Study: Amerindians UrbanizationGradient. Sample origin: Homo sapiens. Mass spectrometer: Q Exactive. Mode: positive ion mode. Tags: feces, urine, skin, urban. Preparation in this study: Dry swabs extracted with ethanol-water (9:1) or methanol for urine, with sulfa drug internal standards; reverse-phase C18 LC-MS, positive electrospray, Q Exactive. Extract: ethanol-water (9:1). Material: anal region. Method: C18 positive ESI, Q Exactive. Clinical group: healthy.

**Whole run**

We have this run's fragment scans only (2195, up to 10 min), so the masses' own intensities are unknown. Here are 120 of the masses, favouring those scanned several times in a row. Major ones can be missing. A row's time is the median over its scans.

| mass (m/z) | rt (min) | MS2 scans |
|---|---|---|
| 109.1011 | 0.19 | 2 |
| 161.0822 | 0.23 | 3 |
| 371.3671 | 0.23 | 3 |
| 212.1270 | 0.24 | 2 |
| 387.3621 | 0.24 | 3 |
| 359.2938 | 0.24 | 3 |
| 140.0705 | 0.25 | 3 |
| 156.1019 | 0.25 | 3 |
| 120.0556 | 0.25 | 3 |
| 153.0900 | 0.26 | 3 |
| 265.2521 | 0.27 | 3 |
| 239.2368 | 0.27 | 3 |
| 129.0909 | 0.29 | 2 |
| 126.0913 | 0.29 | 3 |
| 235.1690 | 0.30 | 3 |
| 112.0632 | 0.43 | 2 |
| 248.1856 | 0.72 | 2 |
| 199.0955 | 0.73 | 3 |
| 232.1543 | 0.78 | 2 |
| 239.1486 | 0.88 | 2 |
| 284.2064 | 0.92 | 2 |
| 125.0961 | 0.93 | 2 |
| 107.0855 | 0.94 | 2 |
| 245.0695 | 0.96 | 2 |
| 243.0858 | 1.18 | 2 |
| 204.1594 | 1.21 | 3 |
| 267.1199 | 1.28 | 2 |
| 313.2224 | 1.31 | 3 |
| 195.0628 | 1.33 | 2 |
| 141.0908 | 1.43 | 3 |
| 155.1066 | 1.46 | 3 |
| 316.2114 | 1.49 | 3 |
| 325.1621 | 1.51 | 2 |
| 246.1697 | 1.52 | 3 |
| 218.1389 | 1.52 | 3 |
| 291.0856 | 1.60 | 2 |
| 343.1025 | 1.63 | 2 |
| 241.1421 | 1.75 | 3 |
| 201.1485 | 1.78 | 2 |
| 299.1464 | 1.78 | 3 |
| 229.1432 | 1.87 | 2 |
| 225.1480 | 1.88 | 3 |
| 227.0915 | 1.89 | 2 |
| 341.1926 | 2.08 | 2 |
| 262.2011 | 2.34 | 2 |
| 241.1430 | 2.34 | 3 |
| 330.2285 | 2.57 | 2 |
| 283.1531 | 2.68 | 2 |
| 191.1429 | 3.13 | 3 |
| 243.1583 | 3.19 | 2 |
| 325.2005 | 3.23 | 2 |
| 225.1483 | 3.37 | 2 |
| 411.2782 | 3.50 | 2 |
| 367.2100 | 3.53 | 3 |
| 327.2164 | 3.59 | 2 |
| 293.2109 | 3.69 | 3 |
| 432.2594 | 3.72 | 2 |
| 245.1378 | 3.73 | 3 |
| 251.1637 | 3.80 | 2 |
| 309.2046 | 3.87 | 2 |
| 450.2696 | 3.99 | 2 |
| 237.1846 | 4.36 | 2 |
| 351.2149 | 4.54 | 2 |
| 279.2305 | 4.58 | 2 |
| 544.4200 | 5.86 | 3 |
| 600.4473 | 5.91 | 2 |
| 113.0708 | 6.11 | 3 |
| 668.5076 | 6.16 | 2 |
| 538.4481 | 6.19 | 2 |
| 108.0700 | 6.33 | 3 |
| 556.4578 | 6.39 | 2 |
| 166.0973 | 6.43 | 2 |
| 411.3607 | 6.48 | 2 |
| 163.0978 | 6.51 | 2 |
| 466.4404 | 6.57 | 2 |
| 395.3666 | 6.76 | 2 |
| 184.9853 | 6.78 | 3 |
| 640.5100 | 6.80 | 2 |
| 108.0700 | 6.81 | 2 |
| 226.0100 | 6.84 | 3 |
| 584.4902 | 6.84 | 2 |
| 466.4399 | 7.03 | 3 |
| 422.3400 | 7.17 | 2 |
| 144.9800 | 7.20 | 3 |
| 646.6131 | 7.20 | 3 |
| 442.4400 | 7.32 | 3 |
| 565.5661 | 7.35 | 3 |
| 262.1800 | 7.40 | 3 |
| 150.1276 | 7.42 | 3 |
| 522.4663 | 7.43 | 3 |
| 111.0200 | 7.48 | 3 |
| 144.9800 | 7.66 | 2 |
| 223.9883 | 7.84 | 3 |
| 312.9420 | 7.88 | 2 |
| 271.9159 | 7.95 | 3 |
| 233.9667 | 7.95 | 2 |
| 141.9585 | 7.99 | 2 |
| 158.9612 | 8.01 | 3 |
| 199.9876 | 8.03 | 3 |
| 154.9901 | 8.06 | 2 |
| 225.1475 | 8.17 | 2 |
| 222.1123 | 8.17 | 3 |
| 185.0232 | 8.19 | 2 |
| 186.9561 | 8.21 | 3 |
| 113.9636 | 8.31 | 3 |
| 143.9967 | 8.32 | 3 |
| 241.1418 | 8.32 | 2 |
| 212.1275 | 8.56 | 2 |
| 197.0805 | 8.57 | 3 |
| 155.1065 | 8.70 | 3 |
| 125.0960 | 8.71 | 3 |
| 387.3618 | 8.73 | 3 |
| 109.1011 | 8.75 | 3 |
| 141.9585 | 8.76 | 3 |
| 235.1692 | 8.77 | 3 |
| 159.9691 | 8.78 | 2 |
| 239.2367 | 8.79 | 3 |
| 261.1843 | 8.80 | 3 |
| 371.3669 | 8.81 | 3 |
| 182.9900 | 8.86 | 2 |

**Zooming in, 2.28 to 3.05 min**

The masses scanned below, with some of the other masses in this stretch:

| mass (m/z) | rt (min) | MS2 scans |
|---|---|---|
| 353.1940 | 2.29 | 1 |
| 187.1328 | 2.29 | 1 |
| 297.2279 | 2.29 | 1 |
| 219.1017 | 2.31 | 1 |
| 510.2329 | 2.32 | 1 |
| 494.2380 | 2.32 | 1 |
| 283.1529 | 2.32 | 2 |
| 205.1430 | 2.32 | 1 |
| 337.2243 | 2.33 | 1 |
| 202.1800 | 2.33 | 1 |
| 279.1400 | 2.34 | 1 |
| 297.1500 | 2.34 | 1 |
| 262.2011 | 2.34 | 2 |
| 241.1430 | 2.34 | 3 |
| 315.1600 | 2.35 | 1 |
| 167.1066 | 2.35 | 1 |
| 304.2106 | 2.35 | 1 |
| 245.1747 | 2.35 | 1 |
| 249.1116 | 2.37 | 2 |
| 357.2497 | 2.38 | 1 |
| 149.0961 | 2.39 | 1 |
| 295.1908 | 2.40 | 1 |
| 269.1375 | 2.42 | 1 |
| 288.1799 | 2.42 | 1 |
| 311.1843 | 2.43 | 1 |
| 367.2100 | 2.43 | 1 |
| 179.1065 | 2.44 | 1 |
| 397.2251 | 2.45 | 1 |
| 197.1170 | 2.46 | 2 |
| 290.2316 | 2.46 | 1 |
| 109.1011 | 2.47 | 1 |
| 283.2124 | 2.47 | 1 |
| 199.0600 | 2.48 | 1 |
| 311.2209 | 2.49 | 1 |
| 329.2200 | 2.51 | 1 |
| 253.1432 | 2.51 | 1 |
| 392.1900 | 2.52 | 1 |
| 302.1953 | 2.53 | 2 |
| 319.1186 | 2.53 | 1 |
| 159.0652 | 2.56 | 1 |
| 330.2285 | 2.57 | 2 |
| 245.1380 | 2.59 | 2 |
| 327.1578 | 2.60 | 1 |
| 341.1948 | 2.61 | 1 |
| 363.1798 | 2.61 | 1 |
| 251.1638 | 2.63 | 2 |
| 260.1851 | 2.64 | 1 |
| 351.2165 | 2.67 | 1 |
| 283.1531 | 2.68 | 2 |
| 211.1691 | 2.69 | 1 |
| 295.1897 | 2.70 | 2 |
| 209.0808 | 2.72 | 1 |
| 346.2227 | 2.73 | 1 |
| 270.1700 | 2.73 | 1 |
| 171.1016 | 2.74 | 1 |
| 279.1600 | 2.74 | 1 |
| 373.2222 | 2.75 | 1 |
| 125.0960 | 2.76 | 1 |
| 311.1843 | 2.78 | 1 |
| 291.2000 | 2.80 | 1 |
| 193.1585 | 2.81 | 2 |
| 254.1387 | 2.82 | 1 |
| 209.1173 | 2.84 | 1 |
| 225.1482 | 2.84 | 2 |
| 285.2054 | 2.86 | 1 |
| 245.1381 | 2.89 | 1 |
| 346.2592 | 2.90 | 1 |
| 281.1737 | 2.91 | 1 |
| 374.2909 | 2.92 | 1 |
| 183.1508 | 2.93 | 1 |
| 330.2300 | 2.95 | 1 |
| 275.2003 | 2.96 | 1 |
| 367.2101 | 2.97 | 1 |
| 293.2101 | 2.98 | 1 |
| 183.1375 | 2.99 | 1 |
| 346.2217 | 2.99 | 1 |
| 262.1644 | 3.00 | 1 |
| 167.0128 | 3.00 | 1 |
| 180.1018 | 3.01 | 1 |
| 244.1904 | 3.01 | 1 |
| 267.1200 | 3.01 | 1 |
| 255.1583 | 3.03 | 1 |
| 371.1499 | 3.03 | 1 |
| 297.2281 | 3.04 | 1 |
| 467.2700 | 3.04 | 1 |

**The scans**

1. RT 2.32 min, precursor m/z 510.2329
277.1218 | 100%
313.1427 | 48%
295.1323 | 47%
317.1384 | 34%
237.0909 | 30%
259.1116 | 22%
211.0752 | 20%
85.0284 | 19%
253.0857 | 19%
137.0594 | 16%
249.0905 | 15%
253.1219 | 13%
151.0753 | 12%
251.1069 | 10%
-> Ion C25H36NO10+, likely [M+NH4]+ of C25H32O10; structure open. Confidence 0.99.
Peaks: 85.0284 = C4H5O2+ | 137.0594 = C8H9O2+ | 151.0753 = C9H11O2+ | 211.0752 = C14H11O2+ | 237.0909 = C16H13O2+ | 249.0905 = C17H13O2+ | 251.1069 = C17H15O2+ | 253.0857 = C16H13O3+ | 253.1219 = C17H17O2+ | 259.1116 = C19H15O+ | 277.1218 = C19H17O2+ | 313.1427 = C19H21O4+ | 317.1384 = C18H21O5+

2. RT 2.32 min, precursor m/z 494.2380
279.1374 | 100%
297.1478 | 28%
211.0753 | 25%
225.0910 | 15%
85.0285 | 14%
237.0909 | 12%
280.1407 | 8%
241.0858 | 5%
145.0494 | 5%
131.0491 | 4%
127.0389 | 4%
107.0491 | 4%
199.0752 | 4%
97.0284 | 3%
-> Ion C25H36NO9+, likely [M+NH4]+ of C25H32O9; structure open. Much of the strong signal is not assigned to this ion.

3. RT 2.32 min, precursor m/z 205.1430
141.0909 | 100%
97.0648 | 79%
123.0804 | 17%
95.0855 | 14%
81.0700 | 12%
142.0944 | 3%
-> Ion C10H21O4+, likely [M+H]+ of C10H20O4; structure open. Confidence 0.99.
Peaks: 81.0700 = C6H9+ | 95.0855 = C7H11+ | 97.0648 = C6H9O+ | 141.0909 = C8H13O2+

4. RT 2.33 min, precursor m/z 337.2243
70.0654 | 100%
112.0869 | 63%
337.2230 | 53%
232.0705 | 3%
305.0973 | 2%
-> By mass alone: 70.0654 C4H8N+. Commonly read as 70.0654 (proline immonium), though other structures fit. Candidate ion formulas, none certain: C17H29N4O3+ 0.08.

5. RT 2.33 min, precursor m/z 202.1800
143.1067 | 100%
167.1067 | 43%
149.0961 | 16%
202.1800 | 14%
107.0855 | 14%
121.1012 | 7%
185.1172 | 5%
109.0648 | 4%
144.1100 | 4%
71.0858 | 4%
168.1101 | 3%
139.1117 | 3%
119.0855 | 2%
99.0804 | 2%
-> [M]+ of C11H24NO2, probably Hexanoylcholine, CCCCCC(=O)OCC[N+](C)(C)C. Confidence 0.72. Likely class: Organonitrogen compounds.
Chance of each structure for C11H24NO2 [M]+: Hexanoylcholine, CCCCCC(=O)OCC[N+](C)(C)C 0.72 | not listed 0.28
Peaks: 107.0855 = C8H11+ | 109.0648 = C7H9O+ | 143.1067 = C8H15O2+ (C3H9N lost) | 202.1800 = C11H24NO2+ precursor

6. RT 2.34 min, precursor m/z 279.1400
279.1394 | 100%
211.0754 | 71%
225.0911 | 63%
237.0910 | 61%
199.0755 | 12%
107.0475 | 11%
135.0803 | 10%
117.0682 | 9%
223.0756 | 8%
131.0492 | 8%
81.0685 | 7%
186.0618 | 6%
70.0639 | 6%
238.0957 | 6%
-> Ion C19H19O2+, likely [M+H]+ of C19H18O2; structure open. Confidence 0.89.
Peaks: 131.0492 = C9H7O+ | 199.0755 = C13H11O2+ (C6H8 lost) | 211.0754 = C14H11O2+ (C5H8 lost) | 223.0756 = C15H11O2+ (C4H8 lost) | 225.0911 = C15H13O2+ (C4H6 lost) | 237.0910 = C16H13O2+ (C3H6 lost) | 279.1394 = C19H19O2+ precursor

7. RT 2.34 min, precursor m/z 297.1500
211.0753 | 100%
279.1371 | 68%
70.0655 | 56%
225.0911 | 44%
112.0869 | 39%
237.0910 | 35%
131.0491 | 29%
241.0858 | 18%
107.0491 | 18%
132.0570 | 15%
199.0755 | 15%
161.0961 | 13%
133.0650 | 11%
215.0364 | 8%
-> By mass alone: 70.0655 C4H8N+. Commonly read as 70.0655 (proline immonium), though other structures fit.

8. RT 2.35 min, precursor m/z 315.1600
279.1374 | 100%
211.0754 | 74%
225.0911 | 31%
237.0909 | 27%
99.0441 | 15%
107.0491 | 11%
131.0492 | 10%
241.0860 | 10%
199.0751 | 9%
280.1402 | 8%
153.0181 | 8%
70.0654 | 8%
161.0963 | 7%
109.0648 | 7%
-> Ion C19H23O4+, likely [M+H]+ of C19H22O4; structure open. Confidence 0.86.
Chance of each structure for C19H22O4 [M+H]+: Oc1ccc2cc1Oc1ccc(cc1)CCC(O)CC(O)CC2 0.18 | Oc1ccc2cc1Oc1ccc(cc1)CCCCC(O)C(O)C2 (in silico) 0.05 | not listed 0.77
Peaks: 99.0441 = C5H7O2+ | 107.0491 = C7H7O+ | 109.0648 = C7H9O+ | 131.0492 = C9H7O+ | 153.0181 = C7H5O4+ | 161.0963 = C11H13O+ | 199.0751 = C13H11O2+ | 211.0754 = C14H11O2+ | 225.0911 = C15H13O2+ (C4H10O2 lost) | 237.0909 = C16H13O2+ | 241.0860 = C15H13O3+ (C4H10O lost) | 279.1374 = C19H19O2+ (2 H2O lost)

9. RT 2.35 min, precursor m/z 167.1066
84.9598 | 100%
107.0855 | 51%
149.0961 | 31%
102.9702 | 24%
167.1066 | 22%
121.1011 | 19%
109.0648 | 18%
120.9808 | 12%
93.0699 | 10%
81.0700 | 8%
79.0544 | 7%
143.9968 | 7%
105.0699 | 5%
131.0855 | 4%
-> Ion formula C10H15O2+; adduct and structure open. Possibly formed in the source.

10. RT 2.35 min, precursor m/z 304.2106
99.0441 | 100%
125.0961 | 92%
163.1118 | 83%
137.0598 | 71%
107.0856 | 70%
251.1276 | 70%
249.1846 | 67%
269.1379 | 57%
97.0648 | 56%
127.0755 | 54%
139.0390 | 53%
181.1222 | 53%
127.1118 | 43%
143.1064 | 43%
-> Tentatively the lipid CAR 8:0;O (C15H29NO5, [M+H]+). A better scan would help confirm this. Confidence 0.59.
Peaks: 97.0648 = C6H9O+ | 99.0441 = C5H7O2+ | 107.0856 = C8H11+ | 127.0755 = C7H11O2+ | 127.1118 = C8H15O+ | 137.0598 = C8H9O2+ | 139.0390 = C7H7O3+ | 143.1064 = C8H15O2+ | 163.1118 = C11H15O+

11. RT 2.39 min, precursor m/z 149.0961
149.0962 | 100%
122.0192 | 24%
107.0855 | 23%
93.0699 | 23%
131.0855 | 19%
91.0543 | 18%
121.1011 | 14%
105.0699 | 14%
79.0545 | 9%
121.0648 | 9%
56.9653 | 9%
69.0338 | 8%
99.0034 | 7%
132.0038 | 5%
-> Ion formula C10H13O+; adduct and structure open. Possibly formed in the source. Confidence 1.00.
Peaks: 69.0338 = C4H5O+ (C6H8 lost) | 79.0545 = C6H7+ (C4H6O lost) | 91.0543 = C7H7+ (C3H6O lost) | 93.0699 = C7H9+ (C3H4O lost) | 105.0699 = C8H9+ (C2H4O lost) | 107.0855 = C8H11+ (C2H2O lost) | 121.0648 = C8H9O+ (C2H4 lost) | 131.0855 = C10H11+ (H2O lost) | 149.0962 = C10H13O+ precursor

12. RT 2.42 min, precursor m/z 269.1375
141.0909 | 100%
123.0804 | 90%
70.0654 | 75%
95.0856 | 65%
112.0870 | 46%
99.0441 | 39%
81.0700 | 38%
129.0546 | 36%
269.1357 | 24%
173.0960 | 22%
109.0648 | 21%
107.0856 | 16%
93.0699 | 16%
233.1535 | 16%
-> Mass differences fit C6H10O5 to 107.0856. By mass alone: 107.0856 C8H11+, 95.0856 C7H11+, 93.0699 C7H9+, 81.0700 C6H9+, 70.0654 C4H8N+. Commonly read as 70.0654 (proline immonium), though other structures fit.

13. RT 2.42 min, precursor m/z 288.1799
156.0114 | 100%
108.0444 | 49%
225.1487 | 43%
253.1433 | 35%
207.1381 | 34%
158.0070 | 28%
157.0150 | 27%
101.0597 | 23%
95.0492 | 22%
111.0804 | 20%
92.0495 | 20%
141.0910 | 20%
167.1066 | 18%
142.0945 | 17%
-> Ion C14H26NO5+, likely [M+H]+ of C14H25NO5; structure open. Confidence 0.74. Likely class: Carboxylic acids and derivatives. A better scan would help confirm this.
Peaks: 92.0495 = C6H6N+ | 95.0492 = C6H7O+ | 101.0597 = C5H9O2+ | 108.0444 = C6H6NO+ | 111.0804 = C7H11O+ | 141.0910 = C8H13O2+ | 167.1066 = C10H15O2+ | 207.1381 = C13H19O2+ | 225.1487 = C13H21O3+ (CH5NO2 lost) | 253.1433 = C14H21O4+ (H2O + NH3 lost)

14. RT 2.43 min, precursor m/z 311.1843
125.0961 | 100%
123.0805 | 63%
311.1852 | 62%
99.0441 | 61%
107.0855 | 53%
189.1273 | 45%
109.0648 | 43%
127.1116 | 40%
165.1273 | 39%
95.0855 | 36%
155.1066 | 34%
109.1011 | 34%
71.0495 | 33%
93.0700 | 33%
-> Mass differences fit C6H10O4 to 165.1273. By mass alone: 109.1011 C8H13+, 107.0855 C8H11+, 95.0855 C7H11+, 93.0700 C7H9+, 71.0495 C4H7O+.

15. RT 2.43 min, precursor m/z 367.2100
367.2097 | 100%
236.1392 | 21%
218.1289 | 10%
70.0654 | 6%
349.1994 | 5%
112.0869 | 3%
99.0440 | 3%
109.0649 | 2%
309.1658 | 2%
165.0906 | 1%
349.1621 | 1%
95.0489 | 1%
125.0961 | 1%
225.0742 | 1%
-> Mass differences fit H2O to 349.1994. By mass alone: 70.0654 C4H8N+. Commonly read as 70.0654 (proline immonium), though other structures fit.

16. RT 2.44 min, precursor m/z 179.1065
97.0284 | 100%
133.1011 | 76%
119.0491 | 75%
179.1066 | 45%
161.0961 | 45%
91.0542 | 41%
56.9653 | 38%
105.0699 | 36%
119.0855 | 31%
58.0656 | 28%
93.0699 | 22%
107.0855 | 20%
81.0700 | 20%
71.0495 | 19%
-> Ion C11H15O2+, likely [M+H]+ of C11H14O2; structure open. Confidence 0.81.
Peaks: 71.0495 = C4H7O+ | 81.0700 = C6H9+ (C5H6O2 lost) | 91.0542 = C7H7+ (C4H8O2 lost) | 93.0699 = C7H9+ (C4H6O2 lost) | 97.0284 = C5H5O2+ (C6H10 lost) | 105.0699 = C8H9+ (C3H6O2 lost) | 107.0855 = C8H11+ (C3H4O2 lost) | 119.0491 = C8H7O+ (C3H8O lost) | 119.0855 = C9H11+ (C2H4O2 lost) | 161.0961 = C11H13O+ (H2O lost) | 179.1066 = C11H15O2+ precursor

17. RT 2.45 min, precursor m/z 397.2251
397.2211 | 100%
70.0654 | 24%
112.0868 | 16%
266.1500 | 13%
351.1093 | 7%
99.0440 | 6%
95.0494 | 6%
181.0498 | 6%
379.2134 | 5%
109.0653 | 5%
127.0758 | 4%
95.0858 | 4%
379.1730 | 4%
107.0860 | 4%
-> Mass differences fit H2O to 379.2134. By mass alone: 127.0758 C7H11O2+, 109.0653 C7H9O+, 107.0860 C8H11+, 95.0858 C7H11+, 95.0494 C6H7O+, 70.0654 C4H8N+. Commonly read as 70.0654 (proline immonium), though other structures fit.

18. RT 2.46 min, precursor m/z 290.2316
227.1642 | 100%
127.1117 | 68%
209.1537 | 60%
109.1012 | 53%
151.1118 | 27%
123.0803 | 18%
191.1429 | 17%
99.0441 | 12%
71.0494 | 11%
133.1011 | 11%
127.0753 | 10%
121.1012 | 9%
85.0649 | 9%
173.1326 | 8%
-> Ion C15H32NO4+, likely [M+NH4]+ of C15H28O4; structure open. Confidence 0.86.
Peaks: 71.0494 = C4H7O+ | 85.0649 = C5H9O+ | 99.0441 = C5H7O2+ | 109.1012 = C8H13+ | 127.0753 = C7H11O2+ | 127.1117 = C8H15O+ | 151.1118 = C10H15O+ | 173.1326 = C13H17+ | 191.1429 = C13H19O+ | 209.1537 = C13H21O2+ | 227.1642 = C13H23O3+

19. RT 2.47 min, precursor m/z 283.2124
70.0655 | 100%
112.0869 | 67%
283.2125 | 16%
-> Candidate ion formulas, none certain: C14H27N4O2+ 0.51. The first would be C14H26N4O2 as [M+H]+. Assuming C14H27N4O2+: peaks explained: 112.0869 C5H10N3+, 70.0655 C4H8N+.

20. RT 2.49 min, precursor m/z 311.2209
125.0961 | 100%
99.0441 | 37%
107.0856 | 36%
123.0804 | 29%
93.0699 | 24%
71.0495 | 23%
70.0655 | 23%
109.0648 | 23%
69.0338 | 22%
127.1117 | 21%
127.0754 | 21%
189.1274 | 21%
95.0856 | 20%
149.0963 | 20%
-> By mass alone: 149.0963 C10H13O+, 107.0856 C8H11+, 95.0856 C7H11+, 93.0699 C7H9+, 71.0495 C4H7O+, 70.0655 C4H8N+, 69.0338 C4H5O+. Commonly read as 70.0655 (proline immonium), though other structures fit.

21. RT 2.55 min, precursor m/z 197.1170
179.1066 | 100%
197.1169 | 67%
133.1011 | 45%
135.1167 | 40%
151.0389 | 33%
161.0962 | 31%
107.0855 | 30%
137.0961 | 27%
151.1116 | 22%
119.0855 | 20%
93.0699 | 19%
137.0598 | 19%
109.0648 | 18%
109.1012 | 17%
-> [M+H]+ of C11H16O3, probably Loliolide, CC1(C)CC(O)CC2(C)OC(=O)C=C12. Confidence 0.81. Likely class: Benzofurans.
Chance of each structure for C11H16O3 [M+H]+: Loliolide, CC1(C)CC(O)CC2(C)OC(=O)C=C12 0.81 | not listed 0.19
Peaks: 93.0699 = C7H9+ | 107.0855 = C8H11+ (C3H6O3 lost) | 109.0648 = C7H9O+ (C4H8O2 lost) | 109.1012 = C8H13+ (C3H4O3 lost) | 119.0855 = C9H11+ (C2H6O3 lost) | 135.1167 = C10H15+ (CH2O3 lost) | 137.0598 = C8H9O2+ (C3H8O lost) | 137.0961 = C9H13O+ (C2H4O2 lost) | 151.1116 = C10H15O+ (CH2O2 lost) | 161.0962 = C11H13O+ (2 H2O lost) | 179.1066 = C11H15O2+ (H2O lost) | 197.1169 = C11H17O3+ precursor

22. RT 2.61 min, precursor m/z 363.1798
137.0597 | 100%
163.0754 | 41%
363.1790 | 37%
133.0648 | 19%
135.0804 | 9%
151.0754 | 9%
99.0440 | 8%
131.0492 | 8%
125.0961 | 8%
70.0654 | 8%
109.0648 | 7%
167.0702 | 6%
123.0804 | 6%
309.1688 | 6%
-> Ion formula C20H27O6+; adduct and structure open. Confidence 1.00.
Peaks: 99.0440 = C5H7O2+ | 109.0648 = C7H9O+ | 131.0492 = C9H7O+ | 133.0648 = C9H9O+ | 137.0597 = C8H9O2+ | 151.0754 = C9H11O2+ | 163.0754 = C10H11O2+ | 167.0702 = C9H11O3+ | 309.1688 = C17H25O5+ (C3H2O lost) | 363.1790 = C20H27O6+ precursor

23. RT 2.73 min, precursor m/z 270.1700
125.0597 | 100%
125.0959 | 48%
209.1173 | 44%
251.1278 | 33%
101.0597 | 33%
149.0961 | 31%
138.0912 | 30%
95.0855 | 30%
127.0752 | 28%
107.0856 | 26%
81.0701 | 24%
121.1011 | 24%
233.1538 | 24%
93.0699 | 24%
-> Ion formula C14H24NO4+; adduct and structure open. Confidence 0.93.
Peaks: 81.0701 = C6H9+ | 93.0699 = C7H9+ | 95.0855 = C7H11+ | 101.0597 = C5H9O2+ | 107.0856 = C8H11+ | 125.0597 = C7H9O2+ | 127.0752 = C7H11O2+ | 149.0961 = C10H13O+ | 209.1173 = C12H17O3+ (C2H7NO lost)

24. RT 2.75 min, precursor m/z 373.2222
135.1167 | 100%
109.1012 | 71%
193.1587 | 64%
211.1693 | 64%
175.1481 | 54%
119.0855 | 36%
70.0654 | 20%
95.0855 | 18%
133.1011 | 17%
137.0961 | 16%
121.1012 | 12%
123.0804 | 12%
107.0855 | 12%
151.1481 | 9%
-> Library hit: CC1=C(CCC(C)OC2OC(CO)C(O)C(O)C2O)C(C)(C)CC(=O)C1; C19H32O7; [M+H]+. The spectrum does not separate it from 3,5,5-Trimethyl-4-[3-(beta-D-glucopyranosyloxy)butyl]-2-cyclohexene-1-one (CC1=CC(=O)CC(C)(C)C1CCC(C)OC1OC(CO)C(O)C(O)C1O).
Peaks: 95.0855 = C7H11+ | 107.0855 = C8H11+ | 109.1012 = C8H13+ | 119.0855 = C9H11+ | 135.1167 = C10H15+ | 137.0961 = C9H13O+ | 151.1481 = C11H19+ | 175.1481 = C13H19+ | 193.1587 = C13H21O+ | 211.1693 = C13H23O2+

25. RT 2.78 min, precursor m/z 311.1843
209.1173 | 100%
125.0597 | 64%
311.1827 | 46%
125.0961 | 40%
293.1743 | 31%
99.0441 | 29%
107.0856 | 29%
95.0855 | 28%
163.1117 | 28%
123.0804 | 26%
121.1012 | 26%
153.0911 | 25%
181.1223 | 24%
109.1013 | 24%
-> Precursor ion composition C17H27O5+; no structure assigned.
Peaks: 95.0855 = C7H11+ | 99.0441 = C5H7O2+ | 107.0856 = C8H11+ | 109.1013 = C8H13+ | 125.0597 = C7H9O2+ | 153.0911 = C9H13O2+ | 163.1117 = C11H15O+ | 181.1223 = C11H17O2+ | 209.1173 = C12H17O3+ | 293.1743 = C17H25O4+ (H2O lost) | 311.1827 = C17H27O5+ precursor

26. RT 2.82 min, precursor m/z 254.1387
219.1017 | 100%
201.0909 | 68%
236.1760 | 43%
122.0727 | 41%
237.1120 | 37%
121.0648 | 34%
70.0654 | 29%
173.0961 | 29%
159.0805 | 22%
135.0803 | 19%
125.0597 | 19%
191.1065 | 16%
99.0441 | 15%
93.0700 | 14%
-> Ion formula C13H20NO4+; adduct and structure open. Confidence 1.00.
Peaks: 93.0700 = C7H9+ | 99.0441 = C5H7O2+ | 121.0648 = C8H9O+ | 122.0727 = C8H10O+• | 125.0597 = C7H9O2+ | 159.0805 = C11H11O+ | 173.0961 = C12H13O+ | 191.1065 = C12H15O2+ (CH5NO2 lost) | 201.0909 = C13H13O2+ (2 H2O + NH3 lost) | 219.1017 = C13H15O3+ (H2O + NH3 lost) | 237.1120 = C13H17O4+ (NH3 lost)

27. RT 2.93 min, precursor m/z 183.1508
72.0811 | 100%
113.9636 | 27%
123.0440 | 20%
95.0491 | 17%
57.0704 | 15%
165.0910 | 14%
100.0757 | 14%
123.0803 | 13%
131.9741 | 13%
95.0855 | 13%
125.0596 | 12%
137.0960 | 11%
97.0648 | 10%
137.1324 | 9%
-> By mass alone: 137.1324 C10H17+, 95.0855 C7H11+, 72.0811 C4H10N+, 57.0704 C4H9+.

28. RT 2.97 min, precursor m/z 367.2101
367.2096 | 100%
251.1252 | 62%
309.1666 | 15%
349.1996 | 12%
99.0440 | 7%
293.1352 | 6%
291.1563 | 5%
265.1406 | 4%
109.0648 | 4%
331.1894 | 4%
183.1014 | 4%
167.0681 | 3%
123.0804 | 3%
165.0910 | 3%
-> Likely magnesium adduct ion: MgC16H36O5Cl+. Confidence 0.67.

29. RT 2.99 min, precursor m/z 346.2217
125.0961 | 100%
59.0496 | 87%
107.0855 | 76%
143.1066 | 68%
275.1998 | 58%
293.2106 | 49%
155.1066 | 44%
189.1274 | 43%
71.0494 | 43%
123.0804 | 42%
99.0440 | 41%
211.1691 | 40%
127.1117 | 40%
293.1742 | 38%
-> Ion C17H32NO6+, likely [M+NH4]+ of C17H28O6; structure open. Confidence 0.85.
Peaks: 59.0496 = C3H7O+ | 71.0494 = C4H7O+ | 99.0440 = C5H7O2+ | 107.0855 = C8H11+ | 127.1117 = C8H15O+ | 143.1066 = C8H15O2+ | 155.1066 = C9H15O2+ | 189.1274 = C13H17O+ | 211.1691 = C13H23O2+ | 293.1742 = C17H25O4+ (2 H2O + NH3 lost)

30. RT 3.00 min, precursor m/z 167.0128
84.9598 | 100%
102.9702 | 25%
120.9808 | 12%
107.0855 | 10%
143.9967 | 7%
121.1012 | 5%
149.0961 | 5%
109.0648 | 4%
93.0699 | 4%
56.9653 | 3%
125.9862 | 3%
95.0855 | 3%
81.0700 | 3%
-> Likely inorganic or metal-containing ion. Confidence 0.80.

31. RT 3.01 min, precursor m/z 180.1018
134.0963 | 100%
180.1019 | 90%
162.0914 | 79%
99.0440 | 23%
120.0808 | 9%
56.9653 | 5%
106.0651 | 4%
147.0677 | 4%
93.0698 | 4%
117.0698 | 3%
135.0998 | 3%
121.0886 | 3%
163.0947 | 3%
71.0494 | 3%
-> Ion C10H14NO2+, likely [M+H]+ of C10H13NO2; structure open. Confidence 0.86.
Peaks: 99.0440 = C5H7O2+ (C5H7N lost) | 106.0651 = C7H8N+ (C3H6O2 lost) | 120.0808 = C8H10N+ (C2H4O2 lost) | 134.0963 = C9H12N+ (CH2O2 lost) | 162.0914 = C10H12NO+ (H2O lost) | 180.1019 = C10H14NO2+ precursor

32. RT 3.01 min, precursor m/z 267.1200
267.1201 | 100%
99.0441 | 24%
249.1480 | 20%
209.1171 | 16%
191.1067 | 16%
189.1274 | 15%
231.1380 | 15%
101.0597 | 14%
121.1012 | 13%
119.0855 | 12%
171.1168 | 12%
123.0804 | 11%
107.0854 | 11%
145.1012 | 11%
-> By mass alone: 107.0854 C8H11+.

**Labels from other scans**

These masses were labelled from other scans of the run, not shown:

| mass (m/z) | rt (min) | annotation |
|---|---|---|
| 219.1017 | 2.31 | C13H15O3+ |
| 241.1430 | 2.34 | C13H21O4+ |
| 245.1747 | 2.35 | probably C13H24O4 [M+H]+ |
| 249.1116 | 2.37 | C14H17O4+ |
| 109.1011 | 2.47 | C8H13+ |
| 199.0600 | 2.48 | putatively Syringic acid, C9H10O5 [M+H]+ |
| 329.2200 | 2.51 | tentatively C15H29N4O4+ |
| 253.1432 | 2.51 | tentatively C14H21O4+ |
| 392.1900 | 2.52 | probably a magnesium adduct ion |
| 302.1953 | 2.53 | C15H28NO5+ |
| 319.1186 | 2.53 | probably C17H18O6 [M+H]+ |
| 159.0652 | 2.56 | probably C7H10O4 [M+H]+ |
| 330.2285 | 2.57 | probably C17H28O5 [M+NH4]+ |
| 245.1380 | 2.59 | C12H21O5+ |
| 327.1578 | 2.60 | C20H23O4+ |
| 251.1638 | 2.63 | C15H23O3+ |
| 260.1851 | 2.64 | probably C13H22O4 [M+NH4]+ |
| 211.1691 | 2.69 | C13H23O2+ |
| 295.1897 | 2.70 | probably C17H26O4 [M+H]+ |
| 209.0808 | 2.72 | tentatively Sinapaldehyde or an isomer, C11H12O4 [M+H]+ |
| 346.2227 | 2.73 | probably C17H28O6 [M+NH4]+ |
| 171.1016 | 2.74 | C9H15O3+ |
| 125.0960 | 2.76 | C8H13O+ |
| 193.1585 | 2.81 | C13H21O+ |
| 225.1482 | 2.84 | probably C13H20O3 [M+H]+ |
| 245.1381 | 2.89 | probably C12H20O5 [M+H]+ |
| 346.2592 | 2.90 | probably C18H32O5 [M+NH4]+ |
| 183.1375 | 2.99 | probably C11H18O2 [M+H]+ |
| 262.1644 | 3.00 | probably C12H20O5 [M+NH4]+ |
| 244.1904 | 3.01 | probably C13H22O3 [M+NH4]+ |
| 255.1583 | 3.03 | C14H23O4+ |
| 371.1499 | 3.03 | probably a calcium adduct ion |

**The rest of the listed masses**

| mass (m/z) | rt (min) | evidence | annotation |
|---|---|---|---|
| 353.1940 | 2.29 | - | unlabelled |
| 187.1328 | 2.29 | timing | probably [M+H-H2O]+ of the molecule that gives 205.1430 (C10H20O4) |
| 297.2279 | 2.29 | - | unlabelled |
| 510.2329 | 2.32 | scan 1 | probably C25H32O10 [M+NH4]+ |
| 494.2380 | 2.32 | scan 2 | probably C25H32O9 [M+NH4]+ (the spectrum may be mixed) |
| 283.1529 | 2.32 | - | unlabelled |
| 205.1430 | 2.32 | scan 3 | probably C10H20O4 [M+H]+ |
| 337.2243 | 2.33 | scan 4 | unlabelled |
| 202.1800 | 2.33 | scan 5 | likely Hexanoylcholine, C11H24NO2 [M]+ |
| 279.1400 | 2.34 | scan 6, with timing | probably [M+H-2H2O]+ of the molecule that gives 315.1600 (C19H22O4) |
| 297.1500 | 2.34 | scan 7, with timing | probably [M+H-H2O]+ of the molecule that gives 315.1600 (C19H22O4) |
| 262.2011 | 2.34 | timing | probably [M+NH4]+ of the molecule that gives 245.1747 (C13H24O4) |
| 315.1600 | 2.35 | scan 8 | probably C19H22O4 [M+H]+ |
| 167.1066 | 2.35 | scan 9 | probably C10H15O2+ |
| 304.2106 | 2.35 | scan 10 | tentatively CAR 8:0;O, C15H29NO5 [M+H]+ |
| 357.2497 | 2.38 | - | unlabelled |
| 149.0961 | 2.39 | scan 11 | C10H13O+ |
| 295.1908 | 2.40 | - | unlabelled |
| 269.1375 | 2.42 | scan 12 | unlabelled |
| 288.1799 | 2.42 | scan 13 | probably C14H25NO5 [M+H]+ |
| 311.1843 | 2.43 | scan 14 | unlabelled |
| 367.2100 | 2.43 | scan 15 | unlabelled |
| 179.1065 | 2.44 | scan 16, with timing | probably [M+H-H2O]+ of the molecule that gives 197.1170 (likely Loliolide) |
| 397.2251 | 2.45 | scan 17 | unlabelled |
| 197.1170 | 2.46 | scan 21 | likely Loliolide, C11H16O3 [M+H]+ |
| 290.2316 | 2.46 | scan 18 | probably C15H28O4 [M+NH4]+ |
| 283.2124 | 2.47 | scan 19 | unlabelled |
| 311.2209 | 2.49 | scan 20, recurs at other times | unlabelled (perhaps background, or a peak's tail) |
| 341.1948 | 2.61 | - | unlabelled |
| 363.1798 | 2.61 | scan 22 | C20H27O6+ |
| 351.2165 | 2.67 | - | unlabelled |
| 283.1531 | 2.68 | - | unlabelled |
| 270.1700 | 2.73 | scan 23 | C14H24NO4+ |
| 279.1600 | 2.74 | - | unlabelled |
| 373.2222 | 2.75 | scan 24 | putatively CC1=C(CCC(C)OC2OC(CO)C(O)C(O)C2O)C(C)(C)CC(=O)C1 or an isomer, C19H32O7 [M+H]+ |
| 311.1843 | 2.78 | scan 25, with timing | probably [M+H-H2O]+ of the molecule that gives 346.2227 (C17H28O6) |
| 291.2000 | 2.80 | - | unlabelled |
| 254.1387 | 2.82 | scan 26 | C13H20NO4+ |
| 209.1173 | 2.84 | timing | probably [M+H-2H2O]+ of the molecule that gives 245.1381 (C12H20O5) |
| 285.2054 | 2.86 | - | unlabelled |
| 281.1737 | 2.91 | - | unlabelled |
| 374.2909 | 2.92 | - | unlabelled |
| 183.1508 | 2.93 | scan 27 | unlabelled |
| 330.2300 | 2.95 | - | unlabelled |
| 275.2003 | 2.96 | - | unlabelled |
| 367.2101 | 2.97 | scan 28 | probably a magnesium adduct ion |
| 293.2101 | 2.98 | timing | probably [M+H-2H2O]+ of the molecule that gives 346.2592 (C18H32O5) |
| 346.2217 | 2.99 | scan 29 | probably C17H28O6 [M+NH4]+ |
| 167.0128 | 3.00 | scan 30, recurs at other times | probably an inorganic or metal-containing ion (perhaps background, or a peak's tail) |
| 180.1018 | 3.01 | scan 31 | probably C10H13NO2 [M+H]+ |
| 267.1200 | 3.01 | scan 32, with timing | probably [M+Na]+ of the molecule that gives 262.1644 (C12H20O5) |
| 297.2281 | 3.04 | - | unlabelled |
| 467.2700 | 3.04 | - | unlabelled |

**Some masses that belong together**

- At 2.32 min, 2 masses probably come from one molecule, C10H20O4: 205.1430 [M+H]+ and 187.1328 [M+H-H2O]+.
- At 2.35 min, 3 masses probably come from one molecule, C19H22O4: 315.1600 [M+H]+, 297.1500 [M+H-H2O]+ and 279.1400 [M+H-2H2O]+.
- At 2.35 min, 2 masses probably come from one molecule, C13H24O4: 245.1747 [M+H]+ and 262.2011 [M+NH4]+.
- At 2.46 min, 2 masses probably come from one molecule, likely Loliolide (C11H16O3): 197.1170 [M+H]+ and 179.1065 [M+H-H2O]+.
- At 2.73 min, 2 masses probably come from one molecule, C17H28O6: 346.2227 [M+NH4]+ and 311.1843 [M+H-H2O]+.
- At 2.89 min, 2 masses probably come from one molecule, C12H20O5: 245.1381 [M+H]+ and 209.1173 [M+H-2H2O]+.
- At 2.90 min, 2 masses probably come from one molecule, C18H32O5: 346.2592 [M+NH4]+ and 293.2101 [M+H-2H2O]+.
- At 3.00 min, 2 masses probably come from one molecule, C12H20O5: 262.1644 [M+NH4]+ and 267.1200 [M+Na]+.